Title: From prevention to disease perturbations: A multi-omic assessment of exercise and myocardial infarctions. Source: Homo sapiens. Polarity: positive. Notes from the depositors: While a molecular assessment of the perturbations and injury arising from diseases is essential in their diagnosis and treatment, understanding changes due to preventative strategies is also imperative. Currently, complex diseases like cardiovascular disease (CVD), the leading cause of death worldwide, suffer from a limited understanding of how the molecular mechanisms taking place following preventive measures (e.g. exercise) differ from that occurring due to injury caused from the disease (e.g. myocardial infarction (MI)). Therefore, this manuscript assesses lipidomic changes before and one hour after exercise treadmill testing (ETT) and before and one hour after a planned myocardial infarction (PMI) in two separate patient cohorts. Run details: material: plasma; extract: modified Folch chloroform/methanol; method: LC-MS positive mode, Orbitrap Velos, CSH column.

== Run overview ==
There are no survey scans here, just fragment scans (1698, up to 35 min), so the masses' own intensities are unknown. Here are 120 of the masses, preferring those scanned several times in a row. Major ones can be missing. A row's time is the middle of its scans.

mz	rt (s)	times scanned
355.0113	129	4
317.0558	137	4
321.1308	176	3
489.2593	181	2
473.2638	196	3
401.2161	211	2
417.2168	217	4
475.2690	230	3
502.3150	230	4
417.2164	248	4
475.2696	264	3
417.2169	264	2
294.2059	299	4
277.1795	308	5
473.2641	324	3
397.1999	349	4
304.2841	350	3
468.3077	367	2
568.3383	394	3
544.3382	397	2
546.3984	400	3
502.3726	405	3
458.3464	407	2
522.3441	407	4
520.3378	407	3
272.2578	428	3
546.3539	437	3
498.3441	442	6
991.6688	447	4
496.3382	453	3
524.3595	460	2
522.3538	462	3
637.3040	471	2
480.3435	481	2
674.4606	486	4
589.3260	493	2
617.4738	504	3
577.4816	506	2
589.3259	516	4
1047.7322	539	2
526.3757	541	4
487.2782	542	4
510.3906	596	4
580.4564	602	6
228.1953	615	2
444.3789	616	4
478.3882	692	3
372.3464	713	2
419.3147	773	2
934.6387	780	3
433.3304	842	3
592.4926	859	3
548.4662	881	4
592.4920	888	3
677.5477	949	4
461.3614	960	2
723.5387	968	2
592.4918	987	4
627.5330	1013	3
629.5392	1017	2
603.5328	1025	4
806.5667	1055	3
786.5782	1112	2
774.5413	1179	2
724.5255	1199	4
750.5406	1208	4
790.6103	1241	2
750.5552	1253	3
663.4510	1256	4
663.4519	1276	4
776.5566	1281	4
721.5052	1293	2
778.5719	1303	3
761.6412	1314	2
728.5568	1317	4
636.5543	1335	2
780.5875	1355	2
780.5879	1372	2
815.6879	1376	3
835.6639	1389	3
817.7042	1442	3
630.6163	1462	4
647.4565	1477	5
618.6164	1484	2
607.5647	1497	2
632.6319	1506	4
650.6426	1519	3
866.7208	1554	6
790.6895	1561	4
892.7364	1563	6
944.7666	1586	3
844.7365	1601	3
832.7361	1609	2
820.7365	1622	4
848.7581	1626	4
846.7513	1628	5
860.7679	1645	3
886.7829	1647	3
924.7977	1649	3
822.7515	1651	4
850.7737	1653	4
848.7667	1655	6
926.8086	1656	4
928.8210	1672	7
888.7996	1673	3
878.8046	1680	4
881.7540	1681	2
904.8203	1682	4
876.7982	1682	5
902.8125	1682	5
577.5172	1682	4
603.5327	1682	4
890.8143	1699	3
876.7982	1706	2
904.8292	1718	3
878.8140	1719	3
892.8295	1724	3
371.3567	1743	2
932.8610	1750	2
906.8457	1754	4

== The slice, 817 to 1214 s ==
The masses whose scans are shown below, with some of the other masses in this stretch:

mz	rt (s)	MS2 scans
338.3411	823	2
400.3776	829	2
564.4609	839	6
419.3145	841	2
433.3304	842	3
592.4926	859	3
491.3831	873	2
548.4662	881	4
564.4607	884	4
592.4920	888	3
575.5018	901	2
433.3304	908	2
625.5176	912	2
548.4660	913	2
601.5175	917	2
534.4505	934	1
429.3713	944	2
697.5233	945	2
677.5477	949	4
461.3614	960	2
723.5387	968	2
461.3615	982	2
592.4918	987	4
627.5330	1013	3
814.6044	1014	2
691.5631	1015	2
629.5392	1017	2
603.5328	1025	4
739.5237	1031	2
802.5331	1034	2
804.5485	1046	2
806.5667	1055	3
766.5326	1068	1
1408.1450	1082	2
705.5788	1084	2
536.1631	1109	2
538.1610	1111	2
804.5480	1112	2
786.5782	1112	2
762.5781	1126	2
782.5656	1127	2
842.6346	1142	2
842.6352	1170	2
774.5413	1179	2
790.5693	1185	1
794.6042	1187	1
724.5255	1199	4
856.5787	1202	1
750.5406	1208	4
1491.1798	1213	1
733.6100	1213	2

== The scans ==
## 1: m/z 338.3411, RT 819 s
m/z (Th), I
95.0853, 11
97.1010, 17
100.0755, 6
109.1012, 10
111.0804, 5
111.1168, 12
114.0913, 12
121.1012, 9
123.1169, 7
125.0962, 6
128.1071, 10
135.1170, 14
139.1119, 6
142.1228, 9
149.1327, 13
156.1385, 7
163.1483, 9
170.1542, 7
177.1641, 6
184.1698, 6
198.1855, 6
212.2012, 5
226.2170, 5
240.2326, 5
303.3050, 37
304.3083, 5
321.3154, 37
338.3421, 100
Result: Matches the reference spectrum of FA 22:1 amide: C22H43NO, ion [M+H]+. Belongs to fatty acid amide.
Peaks:
  97.1010 = C7H13+
  109.1012 = C8H13+
  111.1168 = C8H15+
  114.0913 = C6H12NO+
  121.1012 = C9H13+
  123.1169 = C9H15+
  128.1071 = C7H14NO+
  135.1170 = C10H15+
  139.1119 = C9H15O+
  142.1228 = C8H16NO+
  149.1327 = C11H17+
  156.1385 = C9H18NO+
  163.1483 = C12H19+
  170.1542 = C10H20NO+
  177.1641 = C13H21+
  184.1698 = C11H22NO+
  198.1855 = C12H24NO+
  212.2012 = C13H26NO+
  226.2170 = C14H28NO+
  240.2326 = C15H30NO+ (loss of C7H14)
  303.3050 = C22H39+ (loss of H2O + NH3)
  321.3154 = C22H41O+ (loss of NH3)
  338.3421 = precursor

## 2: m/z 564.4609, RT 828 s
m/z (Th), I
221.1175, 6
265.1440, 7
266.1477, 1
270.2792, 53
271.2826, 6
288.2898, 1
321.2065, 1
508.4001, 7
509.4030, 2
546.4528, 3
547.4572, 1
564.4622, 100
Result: Formula only (level 4): C34H61NO5, [M+H]+.
Peaks:
  221.1175 = C13H17O3+
  265.1440 = C15H21O4+
  270.2792 = C17H36NO+
  508.4001 = C30H54NO5+ (loss of C4H8)
  546.4528 = C34H60NO4+ (loss of H2O)
  564.4622 = precursor

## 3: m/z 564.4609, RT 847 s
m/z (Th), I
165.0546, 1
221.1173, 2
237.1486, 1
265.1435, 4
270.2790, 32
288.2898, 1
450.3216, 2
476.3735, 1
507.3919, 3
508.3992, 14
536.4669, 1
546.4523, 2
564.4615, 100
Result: Level 4: C34H61NO5 | [M+H]+.
Peaks:
  221.1173 = C13H17O3+
  265.1435 = C15H21O4+
  270.2790 = C17H36NO+
  450.3216 = C26H44NO5+
  507.3919 = C30H53NO5+•
  508.3992 = C30H54NO5+ (loss of C4H8)
  546.4523 = C34H60NO4+ (loss of H2O)
  564.4615 = precursor

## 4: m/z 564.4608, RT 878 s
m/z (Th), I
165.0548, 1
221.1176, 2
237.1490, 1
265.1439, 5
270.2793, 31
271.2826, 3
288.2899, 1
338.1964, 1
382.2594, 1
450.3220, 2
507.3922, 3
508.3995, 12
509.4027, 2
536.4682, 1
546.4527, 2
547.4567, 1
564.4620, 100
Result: Formula only (level 4): C34H61NO5, [M+H]+.
Peaks:
  221.1176 = C13H17O3+
  237.1490 = C14H21O3+
  265.1439 = C15H21O4+
  270.2793 = C17H36NO+
  450.3220 = C26H44NO5+
  508.3995 = C30H54NO5+ (loss of C4H8)
  546.4527 = C34H60NO4+ (loss of H2O)
  564.4620 = precursor

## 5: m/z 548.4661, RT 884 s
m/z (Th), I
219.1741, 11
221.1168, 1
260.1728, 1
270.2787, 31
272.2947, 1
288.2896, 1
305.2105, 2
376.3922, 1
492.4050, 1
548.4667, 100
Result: Level 4: C34H62NO4+.
Peaks:
  219.1741 = C15H23O+
  270.2787 = C17H36NO+
  305.2105 = C19H29O3+
  548.4667 = precursor

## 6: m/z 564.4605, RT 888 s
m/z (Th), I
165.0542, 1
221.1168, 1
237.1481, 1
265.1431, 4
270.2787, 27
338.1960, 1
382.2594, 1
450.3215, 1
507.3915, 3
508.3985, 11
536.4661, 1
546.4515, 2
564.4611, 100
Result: Level 4: C34H61NO5 | [M+H]+.
Peaks:
  221.1168 = C13H17O3+
  237.1481 = C14H21O3+
  265.1431 = C15H21O4+
  270.2787 = C17H36NO+
  450.3215 = C26H44NO5+
  508.3985 = C30H54NO5+ (loss of C4H8)
  546.4515 = C34H60NO4+ (loss of H2O)
  564.4611 = precursor

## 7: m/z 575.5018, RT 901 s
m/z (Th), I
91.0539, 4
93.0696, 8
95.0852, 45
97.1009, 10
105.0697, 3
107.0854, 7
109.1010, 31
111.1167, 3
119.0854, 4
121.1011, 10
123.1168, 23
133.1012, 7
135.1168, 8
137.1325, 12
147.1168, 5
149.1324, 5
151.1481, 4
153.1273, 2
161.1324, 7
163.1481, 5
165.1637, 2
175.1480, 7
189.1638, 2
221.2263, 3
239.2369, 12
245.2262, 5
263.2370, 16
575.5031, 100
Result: Ion formula C37H67O4+; adduct and structure open. Estimated probability 0.99. Class: Glycerolipids.
Peaks:
  91.0539 = C7H7+
  93.0696 = C7H9+
  95.0852 = C7H11+
  97.1009 = C7H13+
  105.0697 = C8H9+
  107.0854 = C8H11+
  109.1010 = C8H13+
  111.1167 = C8H15+
  119.0854 = C9H11+
  121.1011 = C9H13+
  123.1168 = C9H15+
  133.1012 = C10H13+
  135.1168 = C10H15+
  137.1325 = C10H17+
  147.1168 = C11H15+
  149.1324 = C11H17+
  151.1481 = C11H19+
  153.1273 = C10H17O+
  161.1324 = C12H17+
  163.1481 = C12H19+
  165.1637 = C12H21+
  175.1480 = C13H19+
  189.1638 = C14H21+
  221.2263 = C16H29+
  239.2369 = C16H31O+
  245.2262 = C18H29+
  263.2370 = C18H31O+
  575.5031 = precursor

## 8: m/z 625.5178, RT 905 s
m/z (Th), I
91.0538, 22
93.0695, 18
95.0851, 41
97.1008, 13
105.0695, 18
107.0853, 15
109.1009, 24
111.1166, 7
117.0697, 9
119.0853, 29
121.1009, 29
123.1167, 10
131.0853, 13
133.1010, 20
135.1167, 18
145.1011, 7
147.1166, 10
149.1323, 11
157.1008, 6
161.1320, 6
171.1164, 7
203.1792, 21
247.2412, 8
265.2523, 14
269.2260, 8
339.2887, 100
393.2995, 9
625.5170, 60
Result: Ion C41H69O4+, likely [M+H-H2O]+ of C41H70O5; structure open. Estimated probability 0.98. Class: Glycerolipids.
Peaks:
  91.0538 = C7H7+
  93.0695 = C7H9+
  95.0851 = C7H11+
  97.1008 = C7H13+
  105.0695 = C8H9+
  107.0853 = C8H11+
  109.1009 = C8H13+
  111.1166 = C8H15+
  117.0697 = C9H9+
  119.0853 = C9H11+
  121.1009 = C9H13+
  123.1167 = C9H15+
  131.0853 = C10H11+
  133.1010 = C10H13+
  135.1167 = C10H15+
  145.1011 = C11H13+
  147.1166 = C11H15+
  149.1323 = C11H17+
  157.1008 = C12H13+
  161.1320 = C12H17+
  171.1164 = C13H15+
  203.1792 = C15H23+
  247.2412 = C18H31+
  265.2523 = C18H33O+
  269.2260 = C20H29+
  339.2887 = C21H39O3+
  393.2995 = C24H41O4+
  625.5170 = precursor

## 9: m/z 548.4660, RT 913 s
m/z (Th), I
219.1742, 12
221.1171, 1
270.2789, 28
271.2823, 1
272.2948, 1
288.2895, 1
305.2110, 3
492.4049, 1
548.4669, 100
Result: Formula only (level 4): ion C34H62NO4+; adduct uncertain.
Peaks:
  219.1742 = C15H23O+
  270.2789 = C17H36NO+
  305.2110 = C19H29O3+
  548.4669 = precursor

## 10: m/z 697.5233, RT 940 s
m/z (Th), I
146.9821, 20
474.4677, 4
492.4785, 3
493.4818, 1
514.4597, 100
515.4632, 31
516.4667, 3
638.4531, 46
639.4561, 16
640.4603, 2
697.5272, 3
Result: [M+Na]+ of SM 32:1;O2, C37H75N2O6P. Estimated probability 0.95.
Peaks:
  146.9821 = C2H5NaO4P+
  638.4531 = C34H66NNaO6P+ (loss of C3H9N)
  697.5272 = precursor

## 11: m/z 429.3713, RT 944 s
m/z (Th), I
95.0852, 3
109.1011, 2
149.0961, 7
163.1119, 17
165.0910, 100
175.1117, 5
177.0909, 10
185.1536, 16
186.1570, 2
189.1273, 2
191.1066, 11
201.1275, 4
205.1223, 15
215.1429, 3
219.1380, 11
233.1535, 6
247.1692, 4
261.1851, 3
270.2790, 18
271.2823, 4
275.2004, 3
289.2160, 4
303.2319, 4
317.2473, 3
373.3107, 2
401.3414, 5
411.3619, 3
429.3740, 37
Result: Ion formula C29H49O2+; adduct and structure open. Estimated probability 0.99. Class: Prenol lipids.
Peaks:
  149.0961 = C10H13O+
  163.1119 = C11H15O+
  165.0910 = C10H13O2+
  175.1117 = C12H15O+
  177.0909 = C11H13O2+
  185.1536 = C11H21O2+
  191.1066 = C12H15O2+
  201.1275 = C14H17O+
  205.1223 = C13H17O2+
  219.1380 = C14H19O2+
  233.1535 = C15H21O2+
  303.2319 = C20H31O2+
  401.3414 = C27H45O2+ (loss of C2H4)
  429.3740 = precursor

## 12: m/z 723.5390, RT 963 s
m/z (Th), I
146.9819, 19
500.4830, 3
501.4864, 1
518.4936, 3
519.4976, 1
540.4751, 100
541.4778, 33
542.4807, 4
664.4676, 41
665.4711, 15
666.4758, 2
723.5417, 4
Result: Ion C39H77N2NaO6P+, likely [M+Na]+ of C39H77N2O6P; structure open. Estimated probability 0.99. Class: Sphingolipids.
Peaks:
  146.9819 = C2H5NaO4P+
  664.4676 = C36H68NNaO6P+ (loss of C3H9N)
  723.5417 = precursor

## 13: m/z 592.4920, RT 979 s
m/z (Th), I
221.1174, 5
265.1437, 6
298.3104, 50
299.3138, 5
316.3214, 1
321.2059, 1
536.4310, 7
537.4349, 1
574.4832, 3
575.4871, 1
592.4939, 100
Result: Formula only (level 4): C36H65NO5, [M+H]+.
Peaks:
  221.1174 = C13H17O3+
  265.1437 = C15H21O4+
  298.3104 = C19H40NO+
  536.4310 = C32H58NO5+ (loss of C4H8)
  574.4832 = C36H64NO4+ (loss of H2O)
  592.4939 = precursor

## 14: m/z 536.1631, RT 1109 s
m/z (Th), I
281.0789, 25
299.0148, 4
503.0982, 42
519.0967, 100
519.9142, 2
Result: Reads as siloxane background ion. A better scan would help confirm this. Estimated probability 0.93.

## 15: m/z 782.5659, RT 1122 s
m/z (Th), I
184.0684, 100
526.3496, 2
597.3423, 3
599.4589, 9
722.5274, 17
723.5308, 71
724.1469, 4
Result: Ion formula probably C44H81NO8P+. Much of the strong signal is not assigned to this ion.

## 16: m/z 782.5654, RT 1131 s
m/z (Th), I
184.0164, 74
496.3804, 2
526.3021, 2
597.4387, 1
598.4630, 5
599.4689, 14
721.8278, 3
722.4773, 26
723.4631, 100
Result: Ion formula probably C44H81NO8P+. A better scan would help confirm this. Much of the strong signal is not assigned to this ion.

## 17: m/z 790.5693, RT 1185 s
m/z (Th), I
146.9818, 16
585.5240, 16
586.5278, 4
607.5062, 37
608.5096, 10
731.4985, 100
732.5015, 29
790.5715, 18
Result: Ion C44H82NNaO7P+, likely [M+Na]+ of C44H82NO7P; structure open. Estimated probability 0.77. Class: Glycerophospholipids.
Peaks:
  146.9818 = C2H5NaO4P+
  585.5240 = C39H69O3+
  731.4985 = C41H73NaO7P+ (loss of C3H9N)
  790.5715 = precursor

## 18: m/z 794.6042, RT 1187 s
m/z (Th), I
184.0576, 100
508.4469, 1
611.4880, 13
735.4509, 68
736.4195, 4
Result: Ion formula C46H85NO7P+; adduct and structure open. A better scan would help confirm this.

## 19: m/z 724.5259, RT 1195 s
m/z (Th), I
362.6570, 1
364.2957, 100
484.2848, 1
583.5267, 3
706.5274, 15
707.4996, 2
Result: A weak lead: PE 36:3, C41H76NO8P, [M+H-H2O]+. A better scan would help confirm this. Estimated probability 0.66.
Peaks:
  364.2957 = C19H43NO3P+

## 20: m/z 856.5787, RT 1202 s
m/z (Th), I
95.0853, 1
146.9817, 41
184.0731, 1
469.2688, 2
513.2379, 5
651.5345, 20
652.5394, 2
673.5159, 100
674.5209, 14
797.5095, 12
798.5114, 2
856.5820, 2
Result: A weak lead: PC 40:6, C48H84NO8P, [M+Na]+. Estimated probability 0.61.
Peaks:
  146.9817 = C2H5NaO4P+
  513.2379 = C27H39NaO6P+
  797.5095 = C45H75NaO8P+ (loss of C3H9N)
  856.5820 = precursor

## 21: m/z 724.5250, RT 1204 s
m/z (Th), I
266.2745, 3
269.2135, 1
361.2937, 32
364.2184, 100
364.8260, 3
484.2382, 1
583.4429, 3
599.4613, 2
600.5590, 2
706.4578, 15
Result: Ion formula probably C41H75NO7P+. Estimated probability 0.53. Class: Glycerophospholipids.

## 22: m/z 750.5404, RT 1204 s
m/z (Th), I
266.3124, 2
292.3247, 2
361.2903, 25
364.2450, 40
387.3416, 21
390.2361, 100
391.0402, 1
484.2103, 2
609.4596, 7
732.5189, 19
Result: Ion formula C43H77NO7P+; adduct and structure open. A better scan would help confirm this.

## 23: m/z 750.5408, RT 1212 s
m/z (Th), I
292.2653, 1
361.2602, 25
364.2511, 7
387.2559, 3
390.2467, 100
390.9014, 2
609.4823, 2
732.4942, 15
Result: Ion formula probably C43H77NO7P+. Estimated probability 0.81. Class: Glycerophospholipids. A better scan would help confirm this.
Peaks:
  361.2602 = C22H35NO3+•

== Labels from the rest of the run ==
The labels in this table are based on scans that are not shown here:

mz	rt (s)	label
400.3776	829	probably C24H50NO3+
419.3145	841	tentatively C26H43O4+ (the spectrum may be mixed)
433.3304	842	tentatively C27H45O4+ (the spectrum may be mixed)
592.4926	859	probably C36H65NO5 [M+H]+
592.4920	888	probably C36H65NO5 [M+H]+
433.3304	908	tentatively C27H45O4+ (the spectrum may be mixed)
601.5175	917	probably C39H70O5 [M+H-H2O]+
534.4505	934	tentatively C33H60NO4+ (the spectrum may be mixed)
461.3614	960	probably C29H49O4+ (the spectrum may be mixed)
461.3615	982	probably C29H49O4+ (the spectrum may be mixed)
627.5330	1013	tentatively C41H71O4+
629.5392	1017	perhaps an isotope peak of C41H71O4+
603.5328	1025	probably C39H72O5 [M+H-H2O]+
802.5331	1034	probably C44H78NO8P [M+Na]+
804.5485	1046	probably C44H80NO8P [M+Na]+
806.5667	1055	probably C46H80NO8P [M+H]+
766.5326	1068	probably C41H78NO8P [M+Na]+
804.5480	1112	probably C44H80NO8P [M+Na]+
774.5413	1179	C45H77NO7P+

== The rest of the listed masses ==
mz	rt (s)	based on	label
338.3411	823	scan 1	putatively FA 22:1 amide, C22H43NO [M+H]+, usually a lab contaminant
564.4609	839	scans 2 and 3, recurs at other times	probably C34H61NO5 [M+H]+ (perhaps background, or a peak's tail)
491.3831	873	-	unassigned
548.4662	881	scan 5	C34H62NO4+
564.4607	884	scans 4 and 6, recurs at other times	probably C34H61NO5 [M+H]+ (perhaps background, or a peak's tail)
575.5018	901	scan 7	C37H67O4+
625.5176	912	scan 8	probably C41H70O5 [M+H-H2O]+
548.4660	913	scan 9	C34H62NO4+
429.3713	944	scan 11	C29H49O2+
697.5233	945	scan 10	SM 32:1;O2, C37H75N2O6P [M+Na]+
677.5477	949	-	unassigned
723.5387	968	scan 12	probably C39H77N2O6P [M+Na]+
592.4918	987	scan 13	probably C36H65NO5 [M+H]+
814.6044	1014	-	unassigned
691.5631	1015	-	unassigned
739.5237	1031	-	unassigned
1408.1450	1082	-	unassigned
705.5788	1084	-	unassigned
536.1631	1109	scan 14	probably a siloxane background ion
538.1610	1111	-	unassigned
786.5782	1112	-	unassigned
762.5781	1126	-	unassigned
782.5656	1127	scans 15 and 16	tentatively C44H81NO8P+ (the spectrum may be mixed)
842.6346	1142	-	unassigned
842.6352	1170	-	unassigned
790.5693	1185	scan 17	probably C44H82NO7P [M+Na]+
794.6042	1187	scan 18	probably C46H85NO7P+
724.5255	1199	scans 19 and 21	tentatively PE 36:3, C41H76NO8P [M+H-H2O]+
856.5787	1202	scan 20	tentatively PC 40:6, C48H84NO8P [M+Na]+
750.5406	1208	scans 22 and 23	probably C43H77NO7P+
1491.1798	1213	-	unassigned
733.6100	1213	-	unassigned